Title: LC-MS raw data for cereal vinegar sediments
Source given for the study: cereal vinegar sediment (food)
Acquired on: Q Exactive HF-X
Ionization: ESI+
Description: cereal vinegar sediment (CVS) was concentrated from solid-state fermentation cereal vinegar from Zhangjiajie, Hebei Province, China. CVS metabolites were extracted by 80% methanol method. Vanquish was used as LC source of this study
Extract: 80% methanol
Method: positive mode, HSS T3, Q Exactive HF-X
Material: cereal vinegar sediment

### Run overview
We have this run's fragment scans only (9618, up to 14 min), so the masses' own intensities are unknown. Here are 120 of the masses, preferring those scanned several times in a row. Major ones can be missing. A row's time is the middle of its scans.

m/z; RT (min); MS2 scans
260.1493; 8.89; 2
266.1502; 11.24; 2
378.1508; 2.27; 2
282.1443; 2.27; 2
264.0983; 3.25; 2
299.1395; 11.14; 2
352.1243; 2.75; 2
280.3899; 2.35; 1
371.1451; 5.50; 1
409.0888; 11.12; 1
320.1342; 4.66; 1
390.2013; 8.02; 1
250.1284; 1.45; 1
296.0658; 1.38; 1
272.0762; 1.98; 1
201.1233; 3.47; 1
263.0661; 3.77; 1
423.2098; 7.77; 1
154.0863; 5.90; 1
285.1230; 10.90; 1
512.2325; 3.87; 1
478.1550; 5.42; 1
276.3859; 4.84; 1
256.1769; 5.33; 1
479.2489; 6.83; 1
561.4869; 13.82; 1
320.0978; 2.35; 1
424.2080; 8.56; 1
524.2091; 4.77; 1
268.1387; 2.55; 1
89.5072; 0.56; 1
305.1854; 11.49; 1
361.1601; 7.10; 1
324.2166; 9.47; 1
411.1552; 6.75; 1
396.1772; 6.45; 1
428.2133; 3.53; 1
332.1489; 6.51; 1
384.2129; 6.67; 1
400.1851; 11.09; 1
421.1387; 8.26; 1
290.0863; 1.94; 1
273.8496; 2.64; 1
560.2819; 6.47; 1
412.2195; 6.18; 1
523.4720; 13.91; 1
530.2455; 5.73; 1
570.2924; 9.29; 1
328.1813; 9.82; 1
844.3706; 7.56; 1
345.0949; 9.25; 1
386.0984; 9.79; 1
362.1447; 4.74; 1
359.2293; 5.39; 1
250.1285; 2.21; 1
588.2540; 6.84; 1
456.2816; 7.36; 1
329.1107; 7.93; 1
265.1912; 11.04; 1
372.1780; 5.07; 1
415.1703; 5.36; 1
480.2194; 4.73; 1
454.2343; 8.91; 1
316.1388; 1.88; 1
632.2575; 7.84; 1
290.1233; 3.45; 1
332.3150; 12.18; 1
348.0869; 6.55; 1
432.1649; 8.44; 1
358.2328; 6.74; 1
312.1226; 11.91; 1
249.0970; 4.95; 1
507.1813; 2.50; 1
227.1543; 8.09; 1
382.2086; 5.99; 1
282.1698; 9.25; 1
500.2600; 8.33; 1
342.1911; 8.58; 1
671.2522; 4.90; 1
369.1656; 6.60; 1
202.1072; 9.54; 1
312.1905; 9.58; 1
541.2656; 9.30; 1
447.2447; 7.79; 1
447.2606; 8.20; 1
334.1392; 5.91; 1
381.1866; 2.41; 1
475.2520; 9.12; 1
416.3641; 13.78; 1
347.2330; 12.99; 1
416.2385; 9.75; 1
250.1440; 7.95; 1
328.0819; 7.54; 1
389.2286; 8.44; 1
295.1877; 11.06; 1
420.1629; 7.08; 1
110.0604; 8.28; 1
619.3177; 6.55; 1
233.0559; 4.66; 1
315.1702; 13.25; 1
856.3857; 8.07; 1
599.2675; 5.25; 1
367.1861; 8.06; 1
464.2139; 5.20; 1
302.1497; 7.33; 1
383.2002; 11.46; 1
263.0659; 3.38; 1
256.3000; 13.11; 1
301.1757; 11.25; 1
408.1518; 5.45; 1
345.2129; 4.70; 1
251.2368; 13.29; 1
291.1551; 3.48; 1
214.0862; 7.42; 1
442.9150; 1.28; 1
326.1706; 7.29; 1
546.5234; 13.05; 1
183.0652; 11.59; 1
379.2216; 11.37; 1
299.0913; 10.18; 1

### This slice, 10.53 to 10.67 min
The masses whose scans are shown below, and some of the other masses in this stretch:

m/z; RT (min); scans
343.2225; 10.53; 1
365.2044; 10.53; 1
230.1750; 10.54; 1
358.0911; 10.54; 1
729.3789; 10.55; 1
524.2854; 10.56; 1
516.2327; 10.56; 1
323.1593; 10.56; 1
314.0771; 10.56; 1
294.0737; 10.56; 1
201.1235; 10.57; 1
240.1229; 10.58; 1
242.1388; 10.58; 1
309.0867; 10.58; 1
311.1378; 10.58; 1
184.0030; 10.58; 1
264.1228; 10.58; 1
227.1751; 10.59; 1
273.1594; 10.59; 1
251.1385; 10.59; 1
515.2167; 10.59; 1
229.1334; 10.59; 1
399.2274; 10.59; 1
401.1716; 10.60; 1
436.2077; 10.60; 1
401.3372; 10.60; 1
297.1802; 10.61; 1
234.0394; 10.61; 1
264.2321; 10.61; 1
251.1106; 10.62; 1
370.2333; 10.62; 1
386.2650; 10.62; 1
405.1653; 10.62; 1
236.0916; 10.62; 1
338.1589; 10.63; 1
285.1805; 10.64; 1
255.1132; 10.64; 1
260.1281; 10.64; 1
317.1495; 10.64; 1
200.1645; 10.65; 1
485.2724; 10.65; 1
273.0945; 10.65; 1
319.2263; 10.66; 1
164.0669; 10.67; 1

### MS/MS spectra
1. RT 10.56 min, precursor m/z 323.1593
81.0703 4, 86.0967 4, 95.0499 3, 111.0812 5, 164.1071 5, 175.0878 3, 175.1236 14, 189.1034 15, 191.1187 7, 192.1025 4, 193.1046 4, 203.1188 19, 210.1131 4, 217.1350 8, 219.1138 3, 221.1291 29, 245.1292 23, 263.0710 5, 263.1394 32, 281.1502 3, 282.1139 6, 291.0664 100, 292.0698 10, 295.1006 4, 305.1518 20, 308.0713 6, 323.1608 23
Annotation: Best ion formula, uncertain: C16H23N2O5+. This spectrum alone may not be enough to confirm it. Estimated probability 0.60.
Fragment ions: 111.0812: C7H11O+ | 164.1071: C10H14NO+ | 175.1236: C11H15N2+ | 189.1034: C11H13N2O+ | 191.1187: C11H15N2O+ | 203.1188: C12H15N2O+ | 210.1131: C11H16NO3+ | 217.1350: C13H17N2O+ | 221.1291: C12H17N2O2+ | 245.1292: C14H17N2O2+ | 263.1394: C14H19N2O3+ | 305.1518: C16H21N2O4+ | 323.1608: precursor

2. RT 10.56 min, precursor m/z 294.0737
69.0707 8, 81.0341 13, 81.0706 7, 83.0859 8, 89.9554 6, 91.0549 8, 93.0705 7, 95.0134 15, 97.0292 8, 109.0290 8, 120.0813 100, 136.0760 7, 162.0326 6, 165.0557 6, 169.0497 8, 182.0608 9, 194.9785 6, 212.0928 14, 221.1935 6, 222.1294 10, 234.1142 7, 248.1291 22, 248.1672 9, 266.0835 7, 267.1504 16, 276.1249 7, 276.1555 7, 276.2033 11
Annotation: Best ion formula, uncertain: C15H13NNaO4+. Another ion of the same compound would help confirm this. Estimated probability 0.71.
Fragment ions: 69.0707: C5H9+ | 81.0341: C5H5O+ | 81.0706: C6H9+ | 91.0549: C7H7+ | 93.0705: C7H9+ | 95.0134: C5H3O2+ | 97.0292: C5H5O2+ | 109.0290: C6H5O2+ | 120.0813: C8H10N+ | 136.0760: C8H10NO+ | 165.0557: C9H9O3+ | 169.0497: C8H9O4+ | 182.0608: C12H8NO+

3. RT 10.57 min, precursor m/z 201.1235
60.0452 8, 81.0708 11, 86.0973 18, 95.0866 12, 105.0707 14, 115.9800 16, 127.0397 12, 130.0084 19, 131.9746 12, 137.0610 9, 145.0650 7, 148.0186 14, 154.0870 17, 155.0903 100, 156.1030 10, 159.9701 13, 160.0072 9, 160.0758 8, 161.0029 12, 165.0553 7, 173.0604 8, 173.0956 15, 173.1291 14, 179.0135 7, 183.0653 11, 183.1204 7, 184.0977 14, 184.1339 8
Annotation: Best ion formula, uncertain: C9H17N2O3+. Another ion of the same compound would help confirm this.

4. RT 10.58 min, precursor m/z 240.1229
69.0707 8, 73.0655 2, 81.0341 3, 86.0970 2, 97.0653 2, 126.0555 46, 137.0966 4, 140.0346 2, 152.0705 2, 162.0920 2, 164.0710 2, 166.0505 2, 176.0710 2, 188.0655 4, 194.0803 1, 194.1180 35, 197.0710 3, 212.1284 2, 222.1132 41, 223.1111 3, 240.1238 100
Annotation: Composition C12H18NO4+; not identified further. Estimated probability 1.00.
Fragment ions: 69.0707: C5H9+ | 81.0341: C5H5O+ | 126.0555: C6H8NO2+ | 137.0966: C9H13O+ | 140.0346: C6H6NO3+ | 162.0920: C10H12NO+ | 164.0710: C9H10NO2+ | 166.0505: C8H8NO3+ | 194.1180: C11H16NO2+ | 222.1132: C12H16NO3+ | 240.1238: precursor

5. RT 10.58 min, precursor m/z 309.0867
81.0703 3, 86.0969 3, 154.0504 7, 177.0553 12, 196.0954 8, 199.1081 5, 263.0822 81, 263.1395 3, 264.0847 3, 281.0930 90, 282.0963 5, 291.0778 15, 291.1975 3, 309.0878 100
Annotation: C17H13N2O4+; most likely C17H12N2O4 as [M+H]+. No structure assigned. Estimated probability 0.94.
Structure candidates for C17H12N2O4 [M+H]+, most likely first: Flazin, O=C(O)c1cc2c([nH]c3ccccc32)c(-c2ccc(CO)o2)n1, p=0.10 | not listed, p=0.90
Fragment ions: 154.0504: C7H8NO3+ | 177.0553: C10H9O3+ | 263.0822: C16H11N2O2+ | 281.0930: C16H13N2O3+ | 291.0778: C17H11N2O3+ | 309.0878: precursor

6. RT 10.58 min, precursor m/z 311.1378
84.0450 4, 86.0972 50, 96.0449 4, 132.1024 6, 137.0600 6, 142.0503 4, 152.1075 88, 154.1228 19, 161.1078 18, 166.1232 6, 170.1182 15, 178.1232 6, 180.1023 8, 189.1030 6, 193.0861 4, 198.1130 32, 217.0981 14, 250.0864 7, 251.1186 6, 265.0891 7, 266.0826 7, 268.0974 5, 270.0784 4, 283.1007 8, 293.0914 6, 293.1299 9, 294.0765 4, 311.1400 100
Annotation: C18H19N2O3+; most likely C18H18N2O3 as [M+H]+. No structure assigned. Estimated probability 0.70.
Fragment ions: 84.0450: C4H6NO+ | 86.0972: C5H12N+ | 96.0449: C5H6NO+ | 137.0600: C8H9O2+ | 142.0503: C6H8NO3+ | 152.1075: C9H14NO+ | 161.1078: C10H13N2+ | 180.1023: C10H14NO2+ | 189.1030: C11H13N2O+ | 193.0861: C11H13O3+ | 217.0981: C12H13N2O2+ | 251.1186: C16H15N2O+ | 266.0826: C16H12NO3+ | 268.0974: C16H14NO3+ | 293.1299: C18H17N2O2+ | 311.1400: precursor

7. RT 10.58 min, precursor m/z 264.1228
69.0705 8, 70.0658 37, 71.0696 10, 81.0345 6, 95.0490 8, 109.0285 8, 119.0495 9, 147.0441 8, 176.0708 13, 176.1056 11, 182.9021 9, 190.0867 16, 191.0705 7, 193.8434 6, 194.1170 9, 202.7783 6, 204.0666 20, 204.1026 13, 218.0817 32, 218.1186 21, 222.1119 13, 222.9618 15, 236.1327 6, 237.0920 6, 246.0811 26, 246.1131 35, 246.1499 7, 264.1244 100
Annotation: Composition C14H18NO4+; not identified further. Estimated probability 0.99.
Structure candidates, most likely first: CC(C)(C)OC(=O)NC(Cc1ccc(O)cc1)C(=O)O as [M+H-H2O]+, p=0.08 | O=C(O)C1CCCN1C(=O)C(O)Cc1ccccc1 as [M+H]+, p=0.03 | not listed, p=0.89
Fragment ions: 69.0705: C5H9+ | 70.0658: C4H8N+ | 81.0345: C5H5O+ | 95.0490: C6H7O+ | 109.0285: C6H5O2+ | 119.0495: C8H7O+ | 147.0441: C9H7O2+ | 176.0708: C10H10NO2+ | 190.0867: C11H12NO2+ | 191.0705: C11H11O3+ | 204.0666: C11H10NO3+ | 204.1026: C12H14NO2+ | 218.0817: C12H12NO3+ | 218.1186: C13H16NO2+ | 246.1131: C14H16NO3+ | 264.1244: precursor

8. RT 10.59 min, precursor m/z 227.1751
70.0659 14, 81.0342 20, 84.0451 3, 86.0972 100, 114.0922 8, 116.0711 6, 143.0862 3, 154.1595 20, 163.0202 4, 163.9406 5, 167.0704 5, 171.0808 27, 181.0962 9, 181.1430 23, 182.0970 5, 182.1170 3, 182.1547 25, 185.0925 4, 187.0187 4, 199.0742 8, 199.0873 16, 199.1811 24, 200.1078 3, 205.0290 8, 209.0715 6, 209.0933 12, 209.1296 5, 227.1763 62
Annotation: C12H23N2O2+; most likely C12H22N2O2 as [M+H]+. No structure assigned. Estimated probability 0.94.
Fragment ions: 70.0659: C4H8N+ | 81.0342: C5H5O+ | 86.0972: C5H12N+ | 114.0922: C6H12NO+ | 116.0711: C5H10NO2+ | 154.1595: C10H20N+ | 182.1547: C11H20NO+ | 199.1811: C11H23N2O+ | 227.1763: precursor

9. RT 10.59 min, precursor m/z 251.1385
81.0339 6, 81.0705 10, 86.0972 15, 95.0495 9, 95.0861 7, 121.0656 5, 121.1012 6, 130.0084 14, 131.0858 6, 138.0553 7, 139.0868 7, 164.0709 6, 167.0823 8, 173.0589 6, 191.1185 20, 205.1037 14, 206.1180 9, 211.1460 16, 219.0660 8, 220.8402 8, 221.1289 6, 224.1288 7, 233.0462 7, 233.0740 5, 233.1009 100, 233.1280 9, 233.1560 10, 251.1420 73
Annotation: Losses from the precursor: C2H4O2 to 191.1185. Low-mass fragments fit 167.0823 C8H11N2O2+, 138.0553 C7H8NO2+, 131.0858 C10H11+, 121.1012 C9H13+, 121.0656 C8H9O+, 95.0861 C7H11+, 95.0495 C6H7O+, 86.0972 C5H12N+, 81.0705 C6H9+, 81.0339 C5H5O+. Possible markers: 86.0972 (leucine or isoleucine immonium).

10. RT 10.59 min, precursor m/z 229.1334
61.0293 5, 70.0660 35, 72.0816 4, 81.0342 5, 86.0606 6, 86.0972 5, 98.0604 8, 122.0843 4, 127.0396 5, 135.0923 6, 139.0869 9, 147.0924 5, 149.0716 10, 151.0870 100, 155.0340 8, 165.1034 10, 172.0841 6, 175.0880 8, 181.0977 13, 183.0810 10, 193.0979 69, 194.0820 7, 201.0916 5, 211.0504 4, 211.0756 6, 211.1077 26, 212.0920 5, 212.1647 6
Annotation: Losses from the precursor: C6H6 to 151.0870. Low-mass fragments fit 165.1034 C9H13N2O+, 151.0870 C8H11N2O+, 139.0869 C7H11N2O+, 135.0923 C8H11N2+, 98.0604 C5H8NO+, 86.0606 C4H8NO+, 81.0342 C5H5O+, 70.0660 C4H8N+. Possible markers: 70.0660 (proline immonium).

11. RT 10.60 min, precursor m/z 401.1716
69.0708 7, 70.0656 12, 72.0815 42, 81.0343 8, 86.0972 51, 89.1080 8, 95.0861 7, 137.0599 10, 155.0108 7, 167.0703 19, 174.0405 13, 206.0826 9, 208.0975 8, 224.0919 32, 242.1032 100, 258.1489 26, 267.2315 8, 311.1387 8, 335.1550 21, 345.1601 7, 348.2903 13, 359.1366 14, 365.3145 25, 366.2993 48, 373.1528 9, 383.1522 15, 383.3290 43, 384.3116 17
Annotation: Low-mass fragments fit 95.0861 C7H11+, 89.1080 C4H13N2+, 86.0972 C5H12N+, 81.0343 C5H5O+, 72.0815 C4H10N+, 70.0656 C4H8N+, 69.0708 C5H9+. Possible markers: 86.0972 (leucine or isoleucine immonium).

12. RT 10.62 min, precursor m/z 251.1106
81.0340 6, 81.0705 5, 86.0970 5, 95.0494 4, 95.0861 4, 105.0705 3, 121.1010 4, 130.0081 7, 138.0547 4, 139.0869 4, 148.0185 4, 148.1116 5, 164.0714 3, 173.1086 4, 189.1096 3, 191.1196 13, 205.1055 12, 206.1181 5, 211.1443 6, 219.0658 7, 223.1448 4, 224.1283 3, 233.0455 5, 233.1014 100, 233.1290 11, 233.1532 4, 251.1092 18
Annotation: Best ion formula, uncertain: C13H16NO4+. What was isolated is the M+1 isotope of that ion.

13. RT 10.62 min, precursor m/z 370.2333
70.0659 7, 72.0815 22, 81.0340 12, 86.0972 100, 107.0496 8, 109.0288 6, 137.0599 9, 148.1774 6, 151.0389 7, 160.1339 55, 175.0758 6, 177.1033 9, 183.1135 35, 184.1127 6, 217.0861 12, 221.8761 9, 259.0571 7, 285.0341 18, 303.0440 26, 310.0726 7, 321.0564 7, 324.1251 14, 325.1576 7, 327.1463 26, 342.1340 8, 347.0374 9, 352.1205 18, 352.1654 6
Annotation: Best ion formula, uncertain: C18H32N3O5+. Estimated probability 0.56.
Fragment ions: 70.0659: C4H8N+ | 72.0815: C4H10N+ | 81.0340: C5H5O+ | 86.0972: C5H12N+ | 107.0496: C7H7O+ | 109.0288: C6H5O2+ | 137.0599: C8H9O2+ | 151.0389: C8H7O3+ | 160.1339: C8H18NO2+ | 175.0758: C11H11O2+ | 177.1033: C10H13N2O+ | 183.1135: C9H15N2O2+ | 184.1127: C13H14N+

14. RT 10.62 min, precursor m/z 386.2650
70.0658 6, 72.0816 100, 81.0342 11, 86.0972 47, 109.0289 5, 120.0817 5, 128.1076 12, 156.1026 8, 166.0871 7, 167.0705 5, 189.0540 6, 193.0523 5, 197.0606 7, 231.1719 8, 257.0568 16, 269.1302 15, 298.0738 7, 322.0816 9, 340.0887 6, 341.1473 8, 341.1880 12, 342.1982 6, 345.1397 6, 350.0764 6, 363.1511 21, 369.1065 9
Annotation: C19H36N3O5+; most likely C19H35N3O5 as [M+H]+. No structure assigned. Estimated probability 0.95.
Fragment ions: 70.0658: C4H8N+ | 72.0816: C4H10N+ | 81.0342: C5H5O+ | 86.0972: C5H12N+ | 109.0289: C6H5O2+ | 120.0817: C8H10N+ | 128.1076: C7H14NO+ | 156.1026: C8H14NO2+ | 166.0871: C9H12NO2+ | 167.0705: C9H11O3+ | 197.0606: C13H9O2+ | 231.1719: C11H23N2O3+

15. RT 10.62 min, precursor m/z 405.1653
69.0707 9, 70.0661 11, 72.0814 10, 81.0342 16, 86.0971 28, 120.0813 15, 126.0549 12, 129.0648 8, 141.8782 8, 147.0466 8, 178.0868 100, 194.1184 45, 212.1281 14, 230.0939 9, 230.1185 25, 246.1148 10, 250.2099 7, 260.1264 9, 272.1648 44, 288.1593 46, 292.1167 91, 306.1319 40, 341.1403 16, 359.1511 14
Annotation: Low-mass fragments fit 120.0813 C8H10N+, 86.0971 C5H12N+, 81.0342 C5H5O+, 72.0814 C4H10N+, 70.0661 C4H8N+, 69.0707 C5H9+. Possible markers: 120.0813 (phenylalanine immonium), 86.0971 (leucine or isoleucine immonium).

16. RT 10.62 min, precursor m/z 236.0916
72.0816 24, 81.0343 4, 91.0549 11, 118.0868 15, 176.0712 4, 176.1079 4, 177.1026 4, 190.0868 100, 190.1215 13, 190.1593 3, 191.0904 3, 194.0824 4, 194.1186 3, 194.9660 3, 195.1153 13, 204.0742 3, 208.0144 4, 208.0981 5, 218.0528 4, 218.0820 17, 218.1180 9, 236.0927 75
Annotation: C12H14NO4+; most likely C12H13NO4 as [M+H]+. No structure assigned. Estimated probability 0.71.
Fragment ions: 72.0816: C4H10N+ | 91.0549: C7H7+ | 190.0868: C11H12NO2+ | 194.0824: C10H12NO3+ | 208.0981: C11H14NO3+ | 218.0820: C12H12NO3+ | 236.0927: precursor

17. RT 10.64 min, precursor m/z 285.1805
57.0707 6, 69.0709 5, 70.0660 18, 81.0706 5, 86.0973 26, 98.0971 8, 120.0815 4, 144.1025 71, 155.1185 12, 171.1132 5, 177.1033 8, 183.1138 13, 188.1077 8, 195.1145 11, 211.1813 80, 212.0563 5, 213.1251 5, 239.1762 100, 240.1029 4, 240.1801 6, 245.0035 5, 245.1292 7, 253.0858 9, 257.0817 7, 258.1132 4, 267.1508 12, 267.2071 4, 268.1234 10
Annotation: C14H25N2O4+; most likely C14H24N2O4 as [M+H]+. No structure assigned. Estimated probability 0.85.
Fragment ions: 57.0707: C4H9+ | 69.0709: C5H9+ | 70.0660: C4H8N+ | 81.0706: C6H9+ | 86.0973: C5H12N+ | 98.0971: C6H12N+ | 120.0815: C8H10N+ | 144.1025: C7H14NO2+ | 155.1185: C8H15N2O+ | 171.1132: C8H15N2O2+ | 183.1138: C9H15N2O2+ | 188.1077: C12H14NO+ | 195.1145: C10H15N2O2+ | 211.1813: C12H23N2O+ | 213.1251: C10H17N2O3+ | 239.1762: C13H23N2O2+

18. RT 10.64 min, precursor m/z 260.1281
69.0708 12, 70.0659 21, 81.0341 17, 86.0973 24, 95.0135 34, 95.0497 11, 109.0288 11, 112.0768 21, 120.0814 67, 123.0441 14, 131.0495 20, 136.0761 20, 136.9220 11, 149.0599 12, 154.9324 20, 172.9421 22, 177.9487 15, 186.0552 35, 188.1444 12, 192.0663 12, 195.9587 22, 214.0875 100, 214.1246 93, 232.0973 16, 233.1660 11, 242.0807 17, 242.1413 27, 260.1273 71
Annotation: Losses from the precursor: C2H4 to 232.0973, CH2O2 to 214.1246, C2H6O to 214.0875, C5H8 to 192.0663. Low-mass fragments fit 136.0761 C8H10NO+, 120.0814 C8H10N+, 112.0768 C6H10NO+, 109.0288 C6H5O2+, 95.0497 C6H7O+, 95.0135 C5H3O2+, 86.0973 C5H12N+, 81.0341 C5H5O+, 70.0659 C4H8N+, 69.0708 C5H9+. Possible markers: 136.0761 (tyrosine immonium), 120.0814 (phenylalanine immonium), 86.0973 (leucine or isoleucine immonium).

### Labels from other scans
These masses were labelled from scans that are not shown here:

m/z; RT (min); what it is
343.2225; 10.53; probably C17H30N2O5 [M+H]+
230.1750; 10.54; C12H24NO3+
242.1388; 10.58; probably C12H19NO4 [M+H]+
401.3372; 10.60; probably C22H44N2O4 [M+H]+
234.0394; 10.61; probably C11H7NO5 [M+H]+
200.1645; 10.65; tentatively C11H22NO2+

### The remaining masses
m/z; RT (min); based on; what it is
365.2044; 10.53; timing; probably [M+Na]+ of the molecule that gives 343.2225 (C17H30N2O5)
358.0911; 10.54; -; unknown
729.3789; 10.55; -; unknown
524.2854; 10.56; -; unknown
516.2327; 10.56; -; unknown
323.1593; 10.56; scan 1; tentatively C16H23N2O5+
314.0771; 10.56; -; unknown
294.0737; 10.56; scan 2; tentatively C15H13NNaO4+
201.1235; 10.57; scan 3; tentatively C9H17N2O3+
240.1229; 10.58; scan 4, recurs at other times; C12H18NO4+ (perhaps background, or a peak's tail)
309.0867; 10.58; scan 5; probably C17H12N2O4 [M+H]+
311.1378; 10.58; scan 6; probably C18H18N2O3 [M+H]+
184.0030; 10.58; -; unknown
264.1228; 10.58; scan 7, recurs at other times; C14H18NO4+ (perhaps background, or a peak's tail)
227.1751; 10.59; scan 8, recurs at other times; probably C12H22N2O2 [M+H]+ (perhaps background, or a peak's tail)
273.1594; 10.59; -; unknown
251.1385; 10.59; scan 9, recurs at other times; unknown (perhaps background, or a peak's tail)
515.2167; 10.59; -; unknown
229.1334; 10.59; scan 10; unknown
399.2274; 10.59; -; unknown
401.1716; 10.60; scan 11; unknown
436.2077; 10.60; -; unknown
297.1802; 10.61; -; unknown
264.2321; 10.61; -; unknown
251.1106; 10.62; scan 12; perhaps an isotope peak of C13H16NO4+
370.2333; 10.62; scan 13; tentatively C18H32N3O5+
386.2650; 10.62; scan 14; probably C19H35N3O5 [M+H]+
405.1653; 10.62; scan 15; unknown
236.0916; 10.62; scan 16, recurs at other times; probably C12H13NO4 [M+H]+ (perhaps background, or a peak's tail)
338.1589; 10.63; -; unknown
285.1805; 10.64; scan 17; probably C14H24N2O4 [M+H]+
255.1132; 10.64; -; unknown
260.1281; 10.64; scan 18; unknown
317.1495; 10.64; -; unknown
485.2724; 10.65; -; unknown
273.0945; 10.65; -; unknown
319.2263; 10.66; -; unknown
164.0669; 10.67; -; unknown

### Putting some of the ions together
- At 10.53 min, 2 masses probably come from one molecule, C17H30N2O5: 343.2225 [M+H]+ and 365.2044 [M+Na]+.